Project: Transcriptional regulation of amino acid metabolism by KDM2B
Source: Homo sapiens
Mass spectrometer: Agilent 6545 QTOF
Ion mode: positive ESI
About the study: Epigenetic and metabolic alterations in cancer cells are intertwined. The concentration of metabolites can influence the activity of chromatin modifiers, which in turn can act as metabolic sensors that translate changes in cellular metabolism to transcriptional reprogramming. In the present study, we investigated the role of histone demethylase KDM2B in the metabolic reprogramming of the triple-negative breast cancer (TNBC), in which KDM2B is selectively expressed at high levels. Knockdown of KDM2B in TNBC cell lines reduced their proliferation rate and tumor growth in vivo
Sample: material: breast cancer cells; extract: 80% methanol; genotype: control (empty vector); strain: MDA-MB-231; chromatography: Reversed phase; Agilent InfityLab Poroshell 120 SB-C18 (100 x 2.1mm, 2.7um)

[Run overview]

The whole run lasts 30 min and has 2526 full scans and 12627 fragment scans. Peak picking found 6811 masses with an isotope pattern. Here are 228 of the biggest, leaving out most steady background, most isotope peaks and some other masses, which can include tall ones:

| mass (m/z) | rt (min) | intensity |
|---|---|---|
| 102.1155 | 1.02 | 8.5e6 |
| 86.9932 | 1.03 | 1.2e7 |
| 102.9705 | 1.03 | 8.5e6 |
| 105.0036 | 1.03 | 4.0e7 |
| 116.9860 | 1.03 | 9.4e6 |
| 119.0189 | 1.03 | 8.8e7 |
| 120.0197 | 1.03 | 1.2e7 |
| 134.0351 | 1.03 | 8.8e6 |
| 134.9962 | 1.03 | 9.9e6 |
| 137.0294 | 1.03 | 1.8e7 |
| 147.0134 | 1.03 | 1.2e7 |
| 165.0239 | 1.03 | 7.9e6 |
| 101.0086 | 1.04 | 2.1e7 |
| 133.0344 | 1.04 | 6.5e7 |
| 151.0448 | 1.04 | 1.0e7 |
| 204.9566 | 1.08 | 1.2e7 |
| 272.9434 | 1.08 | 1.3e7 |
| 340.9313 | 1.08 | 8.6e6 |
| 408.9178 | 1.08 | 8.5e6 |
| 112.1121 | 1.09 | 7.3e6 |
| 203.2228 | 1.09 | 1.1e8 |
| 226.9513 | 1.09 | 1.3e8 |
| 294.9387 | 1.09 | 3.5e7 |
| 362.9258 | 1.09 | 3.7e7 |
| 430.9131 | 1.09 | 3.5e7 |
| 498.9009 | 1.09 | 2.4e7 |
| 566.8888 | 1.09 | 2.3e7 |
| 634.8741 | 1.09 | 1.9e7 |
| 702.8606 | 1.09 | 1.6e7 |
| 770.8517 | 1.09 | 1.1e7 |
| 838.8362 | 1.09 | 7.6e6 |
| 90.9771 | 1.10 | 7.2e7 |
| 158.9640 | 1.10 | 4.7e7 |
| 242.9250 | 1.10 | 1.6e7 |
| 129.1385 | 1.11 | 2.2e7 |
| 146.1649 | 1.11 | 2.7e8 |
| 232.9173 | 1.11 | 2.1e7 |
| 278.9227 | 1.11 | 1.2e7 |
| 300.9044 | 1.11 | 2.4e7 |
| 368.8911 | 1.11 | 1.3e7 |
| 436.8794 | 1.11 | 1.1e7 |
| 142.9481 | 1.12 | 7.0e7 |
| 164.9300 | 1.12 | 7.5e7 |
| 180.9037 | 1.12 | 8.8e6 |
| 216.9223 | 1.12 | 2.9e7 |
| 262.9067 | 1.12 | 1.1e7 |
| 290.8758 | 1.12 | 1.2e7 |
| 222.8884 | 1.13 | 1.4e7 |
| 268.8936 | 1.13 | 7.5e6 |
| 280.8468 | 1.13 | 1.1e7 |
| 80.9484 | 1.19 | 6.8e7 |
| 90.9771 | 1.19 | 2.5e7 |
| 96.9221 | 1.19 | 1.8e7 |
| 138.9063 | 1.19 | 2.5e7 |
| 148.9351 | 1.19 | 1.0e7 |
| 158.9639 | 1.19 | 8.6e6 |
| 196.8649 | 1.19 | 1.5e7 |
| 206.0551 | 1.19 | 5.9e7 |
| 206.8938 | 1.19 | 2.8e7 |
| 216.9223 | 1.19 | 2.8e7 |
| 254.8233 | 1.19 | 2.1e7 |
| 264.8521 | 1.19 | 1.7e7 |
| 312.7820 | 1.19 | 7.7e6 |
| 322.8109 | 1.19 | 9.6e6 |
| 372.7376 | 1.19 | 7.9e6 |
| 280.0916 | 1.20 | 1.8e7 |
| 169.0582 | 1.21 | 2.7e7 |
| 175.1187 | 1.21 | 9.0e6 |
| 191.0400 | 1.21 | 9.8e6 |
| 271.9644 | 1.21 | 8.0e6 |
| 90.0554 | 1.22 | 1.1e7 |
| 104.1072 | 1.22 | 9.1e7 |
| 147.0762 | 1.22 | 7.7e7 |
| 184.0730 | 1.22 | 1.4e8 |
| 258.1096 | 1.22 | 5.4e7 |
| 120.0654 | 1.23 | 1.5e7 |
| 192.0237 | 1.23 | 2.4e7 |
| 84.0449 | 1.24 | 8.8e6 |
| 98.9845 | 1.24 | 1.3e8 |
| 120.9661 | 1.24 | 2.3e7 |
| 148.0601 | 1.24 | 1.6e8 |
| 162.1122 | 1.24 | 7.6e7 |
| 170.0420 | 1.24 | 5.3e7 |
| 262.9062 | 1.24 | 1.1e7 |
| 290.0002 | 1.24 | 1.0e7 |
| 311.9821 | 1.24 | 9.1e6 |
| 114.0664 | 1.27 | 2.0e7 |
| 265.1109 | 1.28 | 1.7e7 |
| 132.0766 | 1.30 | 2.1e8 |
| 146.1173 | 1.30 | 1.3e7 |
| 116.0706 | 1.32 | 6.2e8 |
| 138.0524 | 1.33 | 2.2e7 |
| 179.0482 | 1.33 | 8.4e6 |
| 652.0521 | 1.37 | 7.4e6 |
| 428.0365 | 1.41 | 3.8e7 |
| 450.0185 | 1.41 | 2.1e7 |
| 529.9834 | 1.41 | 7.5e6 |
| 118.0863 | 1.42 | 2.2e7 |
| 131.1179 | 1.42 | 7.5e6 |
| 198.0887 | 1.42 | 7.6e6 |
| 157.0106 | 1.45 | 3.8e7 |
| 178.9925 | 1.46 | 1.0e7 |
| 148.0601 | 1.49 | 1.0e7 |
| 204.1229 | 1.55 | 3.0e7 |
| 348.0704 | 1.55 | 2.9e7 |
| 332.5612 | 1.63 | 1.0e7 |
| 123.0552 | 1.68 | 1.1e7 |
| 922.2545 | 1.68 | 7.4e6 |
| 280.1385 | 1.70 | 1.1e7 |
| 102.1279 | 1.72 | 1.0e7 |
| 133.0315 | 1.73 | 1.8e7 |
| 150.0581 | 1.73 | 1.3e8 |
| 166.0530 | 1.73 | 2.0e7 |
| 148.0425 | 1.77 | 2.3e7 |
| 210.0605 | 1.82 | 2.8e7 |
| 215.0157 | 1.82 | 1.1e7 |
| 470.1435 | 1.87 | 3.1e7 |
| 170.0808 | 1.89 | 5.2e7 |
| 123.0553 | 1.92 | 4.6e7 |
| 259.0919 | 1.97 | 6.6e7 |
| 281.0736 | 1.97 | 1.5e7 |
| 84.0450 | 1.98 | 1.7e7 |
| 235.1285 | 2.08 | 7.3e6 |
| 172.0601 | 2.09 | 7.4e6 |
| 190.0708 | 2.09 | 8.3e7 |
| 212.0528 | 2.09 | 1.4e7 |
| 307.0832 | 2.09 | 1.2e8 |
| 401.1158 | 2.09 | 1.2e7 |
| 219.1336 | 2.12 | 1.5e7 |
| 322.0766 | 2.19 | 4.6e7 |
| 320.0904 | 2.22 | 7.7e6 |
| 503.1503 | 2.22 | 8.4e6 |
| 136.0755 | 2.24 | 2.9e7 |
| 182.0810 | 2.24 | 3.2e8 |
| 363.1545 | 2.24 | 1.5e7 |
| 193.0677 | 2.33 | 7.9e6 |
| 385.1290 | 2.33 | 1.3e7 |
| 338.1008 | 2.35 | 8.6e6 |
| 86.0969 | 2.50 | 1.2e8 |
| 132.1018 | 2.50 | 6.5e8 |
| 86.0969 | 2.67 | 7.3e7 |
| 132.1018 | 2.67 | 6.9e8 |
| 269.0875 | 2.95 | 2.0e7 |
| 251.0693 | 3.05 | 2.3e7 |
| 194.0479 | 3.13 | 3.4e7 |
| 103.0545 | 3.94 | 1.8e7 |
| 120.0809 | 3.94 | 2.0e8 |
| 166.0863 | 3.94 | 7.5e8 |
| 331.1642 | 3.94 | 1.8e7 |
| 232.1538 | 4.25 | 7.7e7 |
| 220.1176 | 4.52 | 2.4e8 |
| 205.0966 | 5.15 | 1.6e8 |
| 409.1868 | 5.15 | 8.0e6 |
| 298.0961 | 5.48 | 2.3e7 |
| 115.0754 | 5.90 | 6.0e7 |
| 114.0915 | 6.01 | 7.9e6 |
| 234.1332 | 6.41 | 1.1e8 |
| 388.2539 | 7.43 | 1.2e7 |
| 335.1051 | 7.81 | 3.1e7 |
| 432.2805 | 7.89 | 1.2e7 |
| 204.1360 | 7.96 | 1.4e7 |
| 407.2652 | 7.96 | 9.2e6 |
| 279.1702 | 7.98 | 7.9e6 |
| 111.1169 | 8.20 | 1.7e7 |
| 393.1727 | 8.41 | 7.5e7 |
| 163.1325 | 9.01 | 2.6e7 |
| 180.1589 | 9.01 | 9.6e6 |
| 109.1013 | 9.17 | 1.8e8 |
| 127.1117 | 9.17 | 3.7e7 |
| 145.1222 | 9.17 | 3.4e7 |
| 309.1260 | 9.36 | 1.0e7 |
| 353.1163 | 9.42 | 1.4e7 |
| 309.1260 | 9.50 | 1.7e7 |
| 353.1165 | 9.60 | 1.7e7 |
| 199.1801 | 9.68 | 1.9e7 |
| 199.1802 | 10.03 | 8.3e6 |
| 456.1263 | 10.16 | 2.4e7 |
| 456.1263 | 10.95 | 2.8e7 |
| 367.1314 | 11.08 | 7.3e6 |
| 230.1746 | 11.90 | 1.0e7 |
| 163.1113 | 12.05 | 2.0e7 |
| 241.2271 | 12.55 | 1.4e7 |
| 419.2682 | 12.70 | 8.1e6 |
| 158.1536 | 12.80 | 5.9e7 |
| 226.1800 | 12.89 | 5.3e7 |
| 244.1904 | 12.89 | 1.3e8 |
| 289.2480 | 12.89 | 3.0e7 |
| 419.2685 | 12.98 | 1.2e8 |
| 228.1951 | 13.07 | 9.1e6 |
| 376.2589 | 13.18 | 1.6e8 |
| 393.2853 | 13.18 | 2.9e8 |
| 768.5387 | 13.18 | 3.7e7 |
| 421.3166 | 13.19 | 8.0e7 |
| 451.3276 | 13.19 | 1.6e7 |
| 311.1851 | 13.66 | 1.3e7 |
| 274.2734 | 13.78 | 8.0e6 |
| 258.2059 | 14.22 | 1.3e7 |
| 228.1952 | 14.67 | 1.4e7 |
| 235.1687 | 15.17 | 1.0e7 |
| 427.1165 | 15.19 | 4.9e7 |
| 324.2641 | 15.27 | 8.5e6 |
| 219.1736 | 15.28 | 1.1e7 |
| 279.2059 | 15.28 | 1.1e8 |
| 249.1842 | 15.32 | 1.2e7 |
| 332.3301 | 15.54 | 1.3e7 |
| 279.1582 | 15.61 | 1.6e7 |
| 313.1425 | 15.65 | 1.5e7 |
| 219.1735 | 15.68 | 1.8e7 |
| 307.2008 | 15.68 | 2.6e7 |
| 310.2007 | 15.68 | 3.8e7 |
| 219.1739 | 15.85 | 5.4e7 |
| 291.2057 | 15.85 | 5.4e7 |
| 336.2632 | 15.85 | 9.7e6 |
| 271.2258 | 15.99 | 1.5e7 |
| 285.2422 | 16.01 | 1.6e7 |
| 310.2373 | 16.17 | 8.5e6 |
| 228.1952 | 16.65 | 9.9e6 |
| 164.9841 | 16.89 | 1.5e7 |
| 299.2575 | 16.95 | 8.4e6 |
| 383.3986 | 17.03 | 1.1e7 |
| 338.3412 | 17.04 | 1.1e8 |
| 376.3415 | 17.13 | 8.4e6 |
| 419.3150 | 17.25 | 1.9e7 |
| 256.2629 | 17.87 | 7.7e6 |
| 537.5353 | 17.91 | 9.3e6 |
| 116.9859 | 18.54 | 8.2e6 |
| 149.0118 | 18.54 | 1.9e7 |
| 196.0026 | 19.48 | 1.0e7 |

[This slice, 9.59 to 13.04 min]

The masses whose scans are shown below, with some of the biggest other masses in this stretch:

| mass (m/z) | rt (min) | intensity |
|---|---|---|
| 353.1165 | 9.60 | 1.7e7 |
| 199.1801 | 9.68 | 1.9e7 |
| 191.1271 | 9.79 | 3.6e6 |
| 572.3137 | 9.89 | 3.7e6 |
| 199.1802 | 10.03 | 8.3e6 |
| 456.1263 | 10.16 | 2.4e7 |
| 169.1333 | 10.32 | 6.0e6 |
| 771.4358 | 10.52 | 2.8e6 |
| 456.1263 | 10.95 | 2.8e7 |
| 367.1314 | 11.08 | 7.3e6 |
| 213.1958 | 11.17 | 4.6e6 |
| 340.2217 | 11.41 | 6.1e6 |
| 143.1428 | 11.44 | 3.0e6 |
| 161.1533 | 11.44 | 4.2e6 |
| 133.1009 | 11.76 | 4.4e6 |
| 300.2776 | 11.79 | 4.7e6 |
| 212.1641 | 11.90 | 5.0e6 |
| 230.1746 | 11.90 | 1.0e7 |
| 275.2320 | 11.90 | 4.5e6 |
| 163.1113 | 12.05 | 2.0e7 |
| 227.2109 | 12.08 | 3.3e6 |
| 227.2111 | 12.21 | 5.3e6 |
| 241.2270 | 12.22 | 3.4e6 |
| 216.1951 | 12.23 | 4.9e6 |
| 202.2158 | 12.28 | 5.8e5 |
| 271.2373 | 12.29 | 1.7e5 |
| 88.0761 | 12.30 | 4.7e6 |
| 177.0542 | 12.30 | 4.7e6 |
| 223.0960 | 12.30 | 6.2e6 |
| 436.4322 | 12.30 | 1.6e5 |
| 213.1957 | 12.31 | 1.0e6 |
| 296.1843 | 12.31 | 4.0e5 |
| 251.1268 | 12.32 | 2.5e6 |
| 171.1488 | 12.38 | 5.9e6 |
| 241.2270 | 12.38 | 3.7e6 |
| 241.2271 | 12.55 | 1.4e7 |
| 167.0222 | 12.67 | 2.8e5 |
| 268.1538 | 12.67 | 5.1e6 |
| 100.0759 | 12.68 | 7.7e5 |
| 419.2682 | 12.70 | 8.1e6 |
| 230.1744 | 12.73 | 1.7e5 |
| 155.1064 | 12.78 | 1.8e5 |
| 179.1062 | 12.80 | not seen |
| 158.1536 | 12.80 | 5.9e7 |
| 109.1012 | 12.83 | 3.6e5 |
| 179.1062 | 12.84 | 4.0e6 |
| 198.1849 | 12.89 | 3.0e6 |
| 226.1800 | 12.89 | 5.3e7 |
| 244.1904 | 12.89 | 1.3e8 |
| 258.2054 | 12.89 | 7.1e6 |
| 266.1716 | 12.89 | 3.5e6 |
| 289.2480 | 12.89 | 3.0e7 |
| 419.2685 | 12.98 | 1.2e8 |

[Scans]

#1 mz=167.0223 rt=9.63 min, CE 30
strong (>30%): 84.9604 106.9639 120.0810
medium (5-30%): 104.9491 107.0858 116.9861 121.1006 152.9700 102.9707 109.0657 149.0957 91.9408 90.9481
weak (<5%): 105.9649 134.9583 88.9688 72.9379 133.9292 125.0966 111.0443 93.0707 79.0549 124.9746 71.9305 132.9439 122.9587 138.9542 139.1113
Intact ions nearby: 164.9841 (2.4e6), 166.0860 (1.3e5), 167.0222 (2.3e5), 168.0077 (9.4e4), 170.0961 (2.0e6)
Likely inorganic or metal-containing ion.

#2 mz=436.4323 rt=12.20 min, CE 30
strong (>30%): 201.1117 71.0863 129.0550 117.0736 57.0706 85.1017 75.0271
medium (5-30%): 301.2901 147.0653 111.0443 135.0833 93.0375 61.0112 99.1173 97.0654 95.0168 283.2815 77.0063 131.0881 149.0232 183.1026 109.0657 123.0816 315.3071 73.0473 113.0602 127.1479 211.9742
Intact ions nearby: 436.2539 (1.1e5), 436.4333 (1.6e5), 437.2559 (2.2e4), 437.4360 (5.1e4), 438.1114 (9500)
Small ions: 129.0550 C6H9O3+, 113.0602 C6H9O2+, 111.0443 C6H7O2+, 109.0657 C7H9O+, 99.1173 C7H15+, 97.0654 C6H9O+, 85.1017 C6H13+, 71.0863 C5H11+, 57.0706 C4H9+.

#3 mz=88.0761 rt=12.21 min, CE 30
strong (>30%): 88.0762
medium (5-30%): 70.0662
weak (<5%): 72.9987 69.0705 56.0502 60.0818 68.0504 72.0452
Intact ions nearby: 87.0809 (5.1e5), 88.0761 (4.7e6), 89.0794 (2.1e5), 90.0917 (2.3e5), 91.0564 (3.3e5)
Losses from the precursor: H2O to 70.0662. Small ions: 56.0502 C3H6N+.

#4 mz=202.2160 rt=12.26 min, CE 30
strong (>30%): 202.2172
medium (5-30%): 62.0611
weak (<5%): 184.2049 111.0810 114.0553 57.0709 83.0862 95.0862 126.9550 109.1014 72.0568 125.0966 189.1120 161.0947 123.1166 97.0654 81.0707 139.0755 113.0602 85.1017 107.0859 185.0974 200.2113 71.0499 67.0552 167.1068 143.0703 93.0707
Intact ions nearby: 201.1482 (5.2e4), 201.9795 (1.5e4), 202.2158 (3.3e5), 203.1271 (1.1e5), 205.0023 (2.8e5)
The ion is C12H28NO+.

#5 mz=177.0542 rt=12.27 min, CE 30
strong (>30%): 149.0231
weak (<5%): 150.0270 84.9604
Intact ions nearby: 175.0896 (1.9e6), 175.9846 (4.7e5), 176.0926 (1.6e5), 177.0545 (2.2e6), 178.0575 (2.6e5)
Likely Monoethyl phthalate, CCOC(=O)c1ccccc1C(=O)O (C10H10O4, [M+H-H2O]+).
Candidates for C10H10O4 [M+H-H2O]+, with the chance of each: Monoethyl phthalate, CCOC(=O)c1ccccc1C(=O)O: 0.75 | other: 0.25
Assigned peaks: 149.0231: C8H5O3+ (loss of C2H4)

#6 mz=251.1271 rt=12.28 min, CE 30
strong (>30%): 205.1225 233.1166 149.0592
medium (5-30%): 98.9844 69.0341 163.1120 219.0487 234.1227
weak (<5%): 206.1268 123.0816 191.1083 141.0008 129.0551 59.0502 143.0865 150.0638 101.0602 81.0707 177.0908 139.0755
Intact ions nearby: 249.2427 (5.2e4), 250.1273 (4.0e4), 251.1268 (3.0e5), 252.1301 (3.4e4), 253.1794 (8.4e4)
The ion is C14H19O4+. This ion alone may not settle the call.

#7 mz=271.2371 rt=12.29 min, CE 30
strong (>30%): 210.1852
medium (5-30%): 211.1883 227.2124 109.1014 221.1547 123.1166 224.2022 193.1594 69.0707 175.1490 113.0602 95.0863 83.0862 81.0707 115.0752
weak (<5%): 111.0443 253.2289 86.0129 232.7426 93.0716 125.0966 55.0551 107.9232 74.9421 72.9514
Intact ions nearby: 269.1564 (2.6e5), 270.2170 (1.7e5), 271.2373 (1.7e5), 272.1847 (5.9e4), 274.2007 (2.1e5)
Tentative composition C15H31N2O2+.
Assigned peaks: 55.0551: C4H7+ | 69.0707: C5H9+ | 81.0707: C6H9+ | 83.0862: C6H11+ | 95.0863: C7H11+ | 109.1014: C8H13+ | 111.0443: C6H7O2+ | 113.0602: C6H9O2+ | 115.0752: C6H11O2+ | 123.1166: C9H15+ | 125.0966: C8H13O+ | 175.1490: C13H19+ | 193.1594: C13H21O+ | 210.1852: C13H24NO+ (loss of C2H7NO) | 224.2022: C14H26NO+ (loss of CH5NO) | 227.2124: C13H27N2O+ (loss of C2H4O) | 253.2289: C15H29N2O+ (loss of H2O)

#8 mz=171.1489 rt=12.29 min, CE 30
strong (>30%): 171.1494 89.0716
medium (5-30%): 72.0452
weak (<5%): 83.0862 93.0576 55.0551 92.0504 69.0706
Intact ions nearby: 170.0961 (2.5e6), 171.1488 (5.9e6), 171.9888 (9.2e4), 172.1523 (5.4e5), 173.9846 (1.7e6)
[M+H]+ of C9H18N2O; best candidate, uncertain: 3-Cyclohexyl-1,1-dimethylurea, CN(C)C(=O)NC1CCCCC1.
Candidates for C9H18N2O [M+H]+, with the chance of each: 3-Cyclohexyl-1,1-dimethylurea, CN(C)C(=O)NC1CCCCC1: 0.66 | other: 0.34
Assigned peaks: 72.0452: C3H6NO+ (loss of C6H13N) | 83.0862: C6H11+ (loss of C3H8N2O) | 89.0716: C3H9N2O+ (loss of C6H10) | 171.1494: precursor

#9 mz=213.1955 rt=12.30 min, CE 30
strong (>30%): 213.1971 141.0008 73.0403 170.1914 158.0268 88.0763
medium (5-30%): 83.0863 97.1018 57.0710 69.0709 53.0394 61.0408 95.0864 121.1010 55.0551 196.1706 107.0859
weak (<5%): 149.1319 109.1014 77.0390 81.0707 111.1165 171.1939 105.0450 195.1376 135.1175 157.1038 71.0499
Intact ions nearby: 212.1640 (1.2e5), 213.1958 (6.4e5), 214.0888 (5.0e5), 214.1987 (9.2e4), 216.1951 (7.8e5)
C12H25N2O+; most likely C12H24N2O as [M+H]+. No structure assigned.
Candidates for C12H24N2O [M+H]+, with the chance of each: CCCCCCCCC=CCNC(N)=O (in silico): 0.11 | 5-nonyl-4,5-dihydro-1,3-oxazol-2-amine, CCCCCCCCCC1CN=C(N)O1: 0.03 | other: 0.86
Assigned peaks: 53.0394: C4H5+ | 55.0551: C4H7+ | 57.0710: C4H9+ | 69.0709: C5H9+ | 71.0499: C4H7O+ | 73.0403: C2H5N2O+ | 77.0390: C6H5+ | 81.0707: C6H9+ | 83.0863: C6H11+ | 88.0763: C4H10NO+ | 95.0864: C7H11+ | 97.1018: C7H13+ | 107.0859: C8H11+ | 109.1014: C8H13+ | 111.1165: C8H15+ | 121.1010: C9H13+ | 135.1175: C10H15+ | 170.1914: C11H24N+ (loss of HNCO) | 196.1706: C12H22NO+ (loss of NH3) | 213.1971: precursor

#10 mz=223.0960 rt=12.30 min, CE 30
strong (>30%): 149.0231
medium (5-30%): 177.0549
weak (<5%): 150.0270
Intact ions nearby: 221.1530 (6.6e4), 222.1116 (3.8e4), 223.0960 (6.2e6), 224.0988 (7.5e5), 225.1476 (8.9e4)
Likely Diethyl phthalate, CCOC(=O)c1ccccc1C(=O)OCC (C12H14O4, [M+H]+). This scan alone may not settle the call.
Candidates for C12H14O4 [M+H]+, with the chance of each: Diethyl phthalate, CCOC(=O)c1ccccc1C(=O)OCC: 0.80 | other: 0.20
Assigned peaks: 149.0231: C8H5O3+ (loss of C4H10O) | 177.0549: C10H9O3+ (loss of C2H6O)

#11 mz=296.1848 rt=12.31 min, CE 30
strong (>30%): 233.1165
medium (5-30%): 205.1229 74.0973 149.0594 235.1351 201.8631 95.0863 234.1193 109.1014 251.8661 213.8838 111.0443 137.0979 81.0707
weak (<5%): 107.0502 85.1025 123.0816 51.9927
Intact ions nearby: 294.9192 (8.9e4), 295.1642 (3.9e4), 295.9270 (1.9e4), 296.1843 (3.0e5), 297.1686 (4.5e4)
The ion is C16H26NO4+.

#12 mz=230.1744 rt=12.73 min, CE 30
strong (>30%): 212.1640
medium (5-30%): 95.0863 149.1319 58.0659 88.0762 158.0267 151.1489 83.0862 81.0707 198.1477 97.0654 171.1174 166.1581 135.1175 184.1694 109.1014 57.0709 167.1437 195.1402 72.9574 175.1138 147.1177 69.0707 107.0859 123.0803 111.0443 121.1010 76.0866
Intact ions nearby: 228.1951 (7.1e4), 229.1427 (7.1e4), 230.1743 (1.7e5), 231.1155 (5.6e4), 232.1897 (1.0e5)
The ion is C12H24NO3+.
Assigned peaks: 57.0709: C4H9+ | 58.0659: C3H8N+ | 69.0707: C5H9+ | 81.0707: C6H9+ | 83.0862: C6H11+ | 88.0762: C4H10NO+ | 95.0863: C7H11+ | 97.0654: C6H9O+ | 107.0859: C8H11+ | 109.1014: C8H13+ | 111.0443: C6H7O2+ | 121.1010: C9H13+ | 123.0803: C8H11O+ | 135.1175: C10H15+ | 147.1177: C11H15+ | 151.1489: C11H19+ (loss of CH5NO3) | 167.1437: C11H19O+ (loss of CH5NO2) | 184.1694: C11H22NO+ (loss of CH2O2)

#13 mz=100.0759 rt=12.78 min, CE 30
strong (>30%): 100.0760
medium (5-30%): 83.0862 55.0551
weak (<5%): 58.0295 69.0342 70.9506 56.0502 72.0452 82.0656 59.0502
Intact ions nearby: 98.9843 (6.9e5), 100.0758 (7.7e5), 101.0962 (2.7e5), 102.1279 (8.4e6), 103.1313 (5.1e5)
Tentative composition C5H10NO+.
Assigned peaks: 55.0551: C4H7+ (loss of CH3NO) | 56.0502: C3H6N+ (loss of C2H4O) | 58.0295: C2H4NO+ (loss of C3H6) | 59.0502: C3H7O+ (loss of C2H3N) | 69.0342: C4H5O+ (loss of CH5N) | 72.0452: C3H6NO+ (loss of C2H4) | 82.0656: C5H8N+ (loss of H2O) | 100.0760: precursor

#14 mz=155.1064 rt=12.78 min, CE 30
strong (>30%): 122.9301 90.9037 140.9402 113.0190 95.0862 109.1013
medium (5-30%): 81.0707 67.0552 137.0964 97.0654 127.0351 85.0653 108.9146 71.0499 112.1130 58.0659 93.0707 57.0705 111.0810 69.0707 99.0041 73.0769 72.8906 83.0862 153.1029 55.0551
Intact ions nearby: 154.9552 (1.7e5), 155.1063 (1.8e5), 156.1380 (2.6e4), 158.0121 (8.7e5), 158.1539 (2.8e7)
C9H15O2+; most likely C9H14O2 as [M+H]+. No structure assigned. Much of the strong signal is not assigned to this ion.

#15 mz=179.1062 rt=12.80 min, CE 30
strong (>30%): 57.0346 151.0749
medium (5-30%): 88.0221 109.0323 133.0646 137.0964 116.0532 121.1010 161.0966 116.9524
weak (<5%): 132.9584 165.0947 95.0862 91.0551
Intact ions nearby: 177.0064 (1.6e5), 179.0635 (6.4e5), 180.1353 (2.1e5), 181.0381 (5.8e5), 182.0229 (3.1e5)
Tentative composition C11H15O2+. This spectrum alone may not be enough to confirm it.
Candidates for C11H14O2 [M+H]+, with the chance of each: 1-(4-ethoxyphenyl)propan-1-one, CCOc1ccc(C(=O)CC)cc1: 0.33 | other: 0.67
Assigned peaks: 57.0346: C3H5O+ | 121.1010: C9H13+ (loss of C2H2O2) | 133.0646: C9H9O+ (loss of C2H6O) | 137.0964: C9H13O+ (loss of C2H2O) | 151.0749: C9H11O2+ (loss of C2H4) | 161.0966: C11H13O+ (loss of H2O)

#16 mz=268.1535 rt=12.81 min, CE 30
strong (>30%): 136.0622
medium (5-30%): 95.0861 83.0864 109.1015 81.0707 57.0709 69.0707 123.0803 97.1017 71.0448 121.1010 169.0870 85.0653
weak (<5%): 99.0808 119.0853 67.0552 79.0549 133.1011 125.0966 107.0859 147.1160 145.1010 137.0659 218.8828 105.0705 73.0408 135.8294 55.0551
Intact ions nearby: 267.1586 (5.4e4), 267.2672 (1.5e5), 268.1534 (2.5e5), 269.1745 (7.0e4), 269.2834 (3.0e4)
Tentative composition C14H22NO4+.
Assigned peaks: 57.0709: C4H9+ | 67.0552: C5H7+ | 69.0707: C5H9+ | 79.0549: C6H7+ | 81.0707: C6H9+ | 83.0864: C6H11+ | 85.0653: C5H9O+ | 95.0861: C7H11+ | 97.1017: C7H13+ | 99.0808: C6H11O+ | 109.1015: C8H13+ | 119.0853: C9H11+ | 121.1010: C9H13+ | 123.0803: C8H11O+ | 169.0870: C9H13O3+ (loss of C5H9NO)

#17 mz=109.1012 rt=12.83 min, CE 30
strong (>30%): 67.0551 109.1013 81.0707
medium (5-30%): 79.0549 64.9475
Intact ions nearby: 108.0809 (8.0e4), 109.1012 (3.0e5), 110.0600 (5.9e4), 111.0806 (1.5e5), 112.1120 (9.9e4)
The ion is C8H13+.
Assigned peaks: 67.0551: C5H7+ (loss of C3H6) | 79.0549: C6H7+ (loss of C2H6) | 81.0707: C6H9+ (loss of C2H4) | 109.1013: precursor

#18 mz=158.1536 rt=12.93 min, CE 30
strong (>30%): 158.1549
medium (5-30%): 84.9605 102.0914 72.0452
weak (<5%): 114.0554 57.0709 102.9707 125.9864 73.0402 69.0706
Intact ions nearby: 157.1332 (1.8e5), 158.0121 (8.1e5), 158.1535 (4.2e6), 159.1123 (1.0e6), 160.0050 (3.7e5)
C9H20NO+; most likely C9H19NO as [M+H]+. No structure assigned.
Candidates for C9H19NO [M+H]+, with the chance of each: N,N-dimethylheptanamide, CCCCCCC(=O)N(C)C: 0.06 | N,N-dibutylformamide, CCCCN(C=O)CCCC: 0.05 | other: 0.89
Assigned peaks: 57.0709: C4H9+ | 72.0452: C3H6NO+ (loss of C6H14) | 102.0914: C5H12NO+ (loss of C4H8) | 158.1549: precursor

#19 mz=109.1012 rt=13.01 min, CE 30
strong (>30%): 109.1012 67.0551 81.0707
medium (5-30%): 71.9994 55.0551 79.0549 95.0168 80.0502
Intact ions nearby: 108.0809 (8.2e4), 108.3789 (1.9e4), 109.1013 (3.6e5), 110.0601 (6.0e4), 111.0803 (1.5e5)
The ion is C8H13+.
Assigned peaks: 55.0551: C4H7+ (loss of C4H6) | 67.0551: C5H7+ (loss of C3H6) | 79.0549: C6H7+ (loss of C2H6) | 81.0707: C6H9+ (loss of C2H4) | 109.1012: precursor

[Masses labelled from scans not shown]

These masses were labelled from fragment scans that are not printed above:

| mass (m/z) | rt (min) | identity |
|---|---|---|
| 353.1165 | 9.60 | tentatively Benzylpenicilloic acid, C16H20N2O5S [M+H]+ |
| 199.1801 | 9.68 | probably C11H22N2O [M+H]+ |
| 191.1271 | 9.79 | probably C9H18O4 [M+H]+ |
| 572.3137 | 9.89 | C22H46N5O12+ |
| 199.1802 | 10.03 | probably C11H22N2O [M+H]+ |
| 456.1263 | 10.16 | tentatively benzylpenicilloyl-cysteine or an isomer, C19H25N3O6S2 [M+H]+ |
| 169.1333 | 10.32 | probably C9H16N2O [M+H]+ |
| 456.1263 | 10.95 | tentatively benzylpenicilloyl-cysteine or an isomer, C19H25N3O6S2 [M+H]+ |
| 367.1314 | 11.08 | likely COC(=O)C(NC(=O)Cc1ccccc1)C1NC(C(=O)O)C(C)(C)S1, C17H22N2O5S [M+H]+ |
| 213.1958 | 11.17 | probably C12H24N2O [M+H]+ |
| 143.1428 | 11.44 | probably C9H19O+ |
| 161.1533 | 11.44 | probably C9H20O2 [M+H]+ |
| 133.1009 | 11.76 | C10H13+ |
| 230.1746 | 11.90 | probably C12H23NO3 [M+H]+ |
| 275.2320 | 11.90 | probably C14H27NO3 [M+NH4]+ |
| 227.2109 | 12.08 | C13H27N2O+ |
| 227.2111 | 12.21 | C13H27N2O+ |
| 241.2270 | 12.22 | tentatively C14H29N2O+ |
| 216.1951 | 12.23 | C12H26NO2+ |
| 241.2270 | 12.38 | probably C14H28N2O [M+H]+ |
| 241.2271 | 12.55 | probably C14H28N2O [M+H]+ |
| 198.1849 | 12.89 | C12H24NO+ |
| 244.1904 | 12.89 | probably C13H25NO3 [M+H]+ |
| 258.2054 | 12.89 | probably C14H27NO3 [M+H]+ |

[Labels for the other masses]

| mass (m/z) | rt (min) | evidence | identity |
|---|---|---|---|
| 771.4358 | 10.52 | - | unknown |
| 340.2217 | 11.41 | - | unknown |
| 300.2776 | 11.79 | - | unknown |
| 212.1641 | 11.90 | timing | probably [M+H-H2O]+ of the molecule that gives 230.1746 (C12H23NO3) |
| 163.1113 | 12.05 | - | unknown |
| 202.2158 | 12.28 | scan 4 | probably C12H28NO+ |
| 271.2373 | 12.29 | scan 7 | tentatively C15H31N2O2+ |
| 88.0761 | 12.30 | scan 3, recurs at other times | unknown (perhaps background, or a peak's tail) |
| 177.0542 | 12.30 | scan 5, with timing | likely Monoethyl phthalate, C10H10O4 [M+H-H2O]+, usually a lab contaminant, though it may just be an in-source fragment of the molecule that gives 223.0960 (likely Diethyl phthalate), usually a lab contaminant |
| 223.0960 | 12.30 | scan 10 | likely Diethyl phthalate, C12H14O4 [M+H]+, usually a lab contaminant |
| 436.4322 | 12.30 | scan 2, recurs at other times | unknown (perhaps background, or a peak's tail) |
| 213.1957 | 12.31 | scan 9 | probably C12H24N2O [M+H]+ |
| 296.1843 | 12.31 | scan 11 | probably C16H26NO4+ |
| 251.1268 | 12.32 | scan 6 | probably C14H19O4+ |
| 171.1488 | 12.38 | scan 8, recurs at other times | tentatively 3-Cyclohexyl-1,1-dimethylurea, C9H18N2O [M+H]+ (perhaps background, or a peak's tail) |
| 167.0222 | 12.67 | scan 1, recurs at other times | probably an inorganic or metal-containing ion (perhaps background, or a peak's tail) |
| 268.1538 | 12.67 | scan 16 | tentatively C14H22NO4+ |
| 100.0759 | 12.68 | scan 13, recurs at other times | tentatively C5H10NO+ (perhaps background, or a peak's tail) |
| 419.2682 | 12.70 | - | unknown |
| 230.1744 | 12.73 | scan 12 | C12H24NO3+ |
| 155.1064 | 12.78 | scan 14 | probably C9H14O2 [M+H]+ (the spectrum may be mixed) |
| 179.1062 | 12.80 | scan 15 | tentatively C11H15O2+ (not in the survey scan, so doubtful) |
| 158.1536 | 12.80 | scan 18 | probably C9H19NO [M+H]+ |
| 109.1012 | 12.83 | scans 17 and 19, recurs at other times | C8H13+ (perhaps background, or a peak's tail) |
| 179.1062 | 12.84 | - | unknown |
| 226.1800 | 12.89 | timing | probably [M+H-H2O]+ of the molecule that gives 244.1904 (C13H25NO3) |
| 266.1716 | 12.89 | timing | probably [M+Na]+ of the molecule that gives 244.1904 (C13H25NO3) |
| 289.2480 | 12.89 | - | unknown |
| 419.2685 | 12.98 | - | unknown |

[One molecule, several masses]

- At 11.90 min, 2 masses probably come from one molecule, C12H23NO3: 230.1746 [M+H]+ and 212.1641 [M+H-H2O]+.
- At 12.89 min, 3 masses probably come from one molecule, C13H25NO3: 244.1904 [M+H]+, 266.1716 [M+Na]+ and 226.1800 [M+H-H2O]+.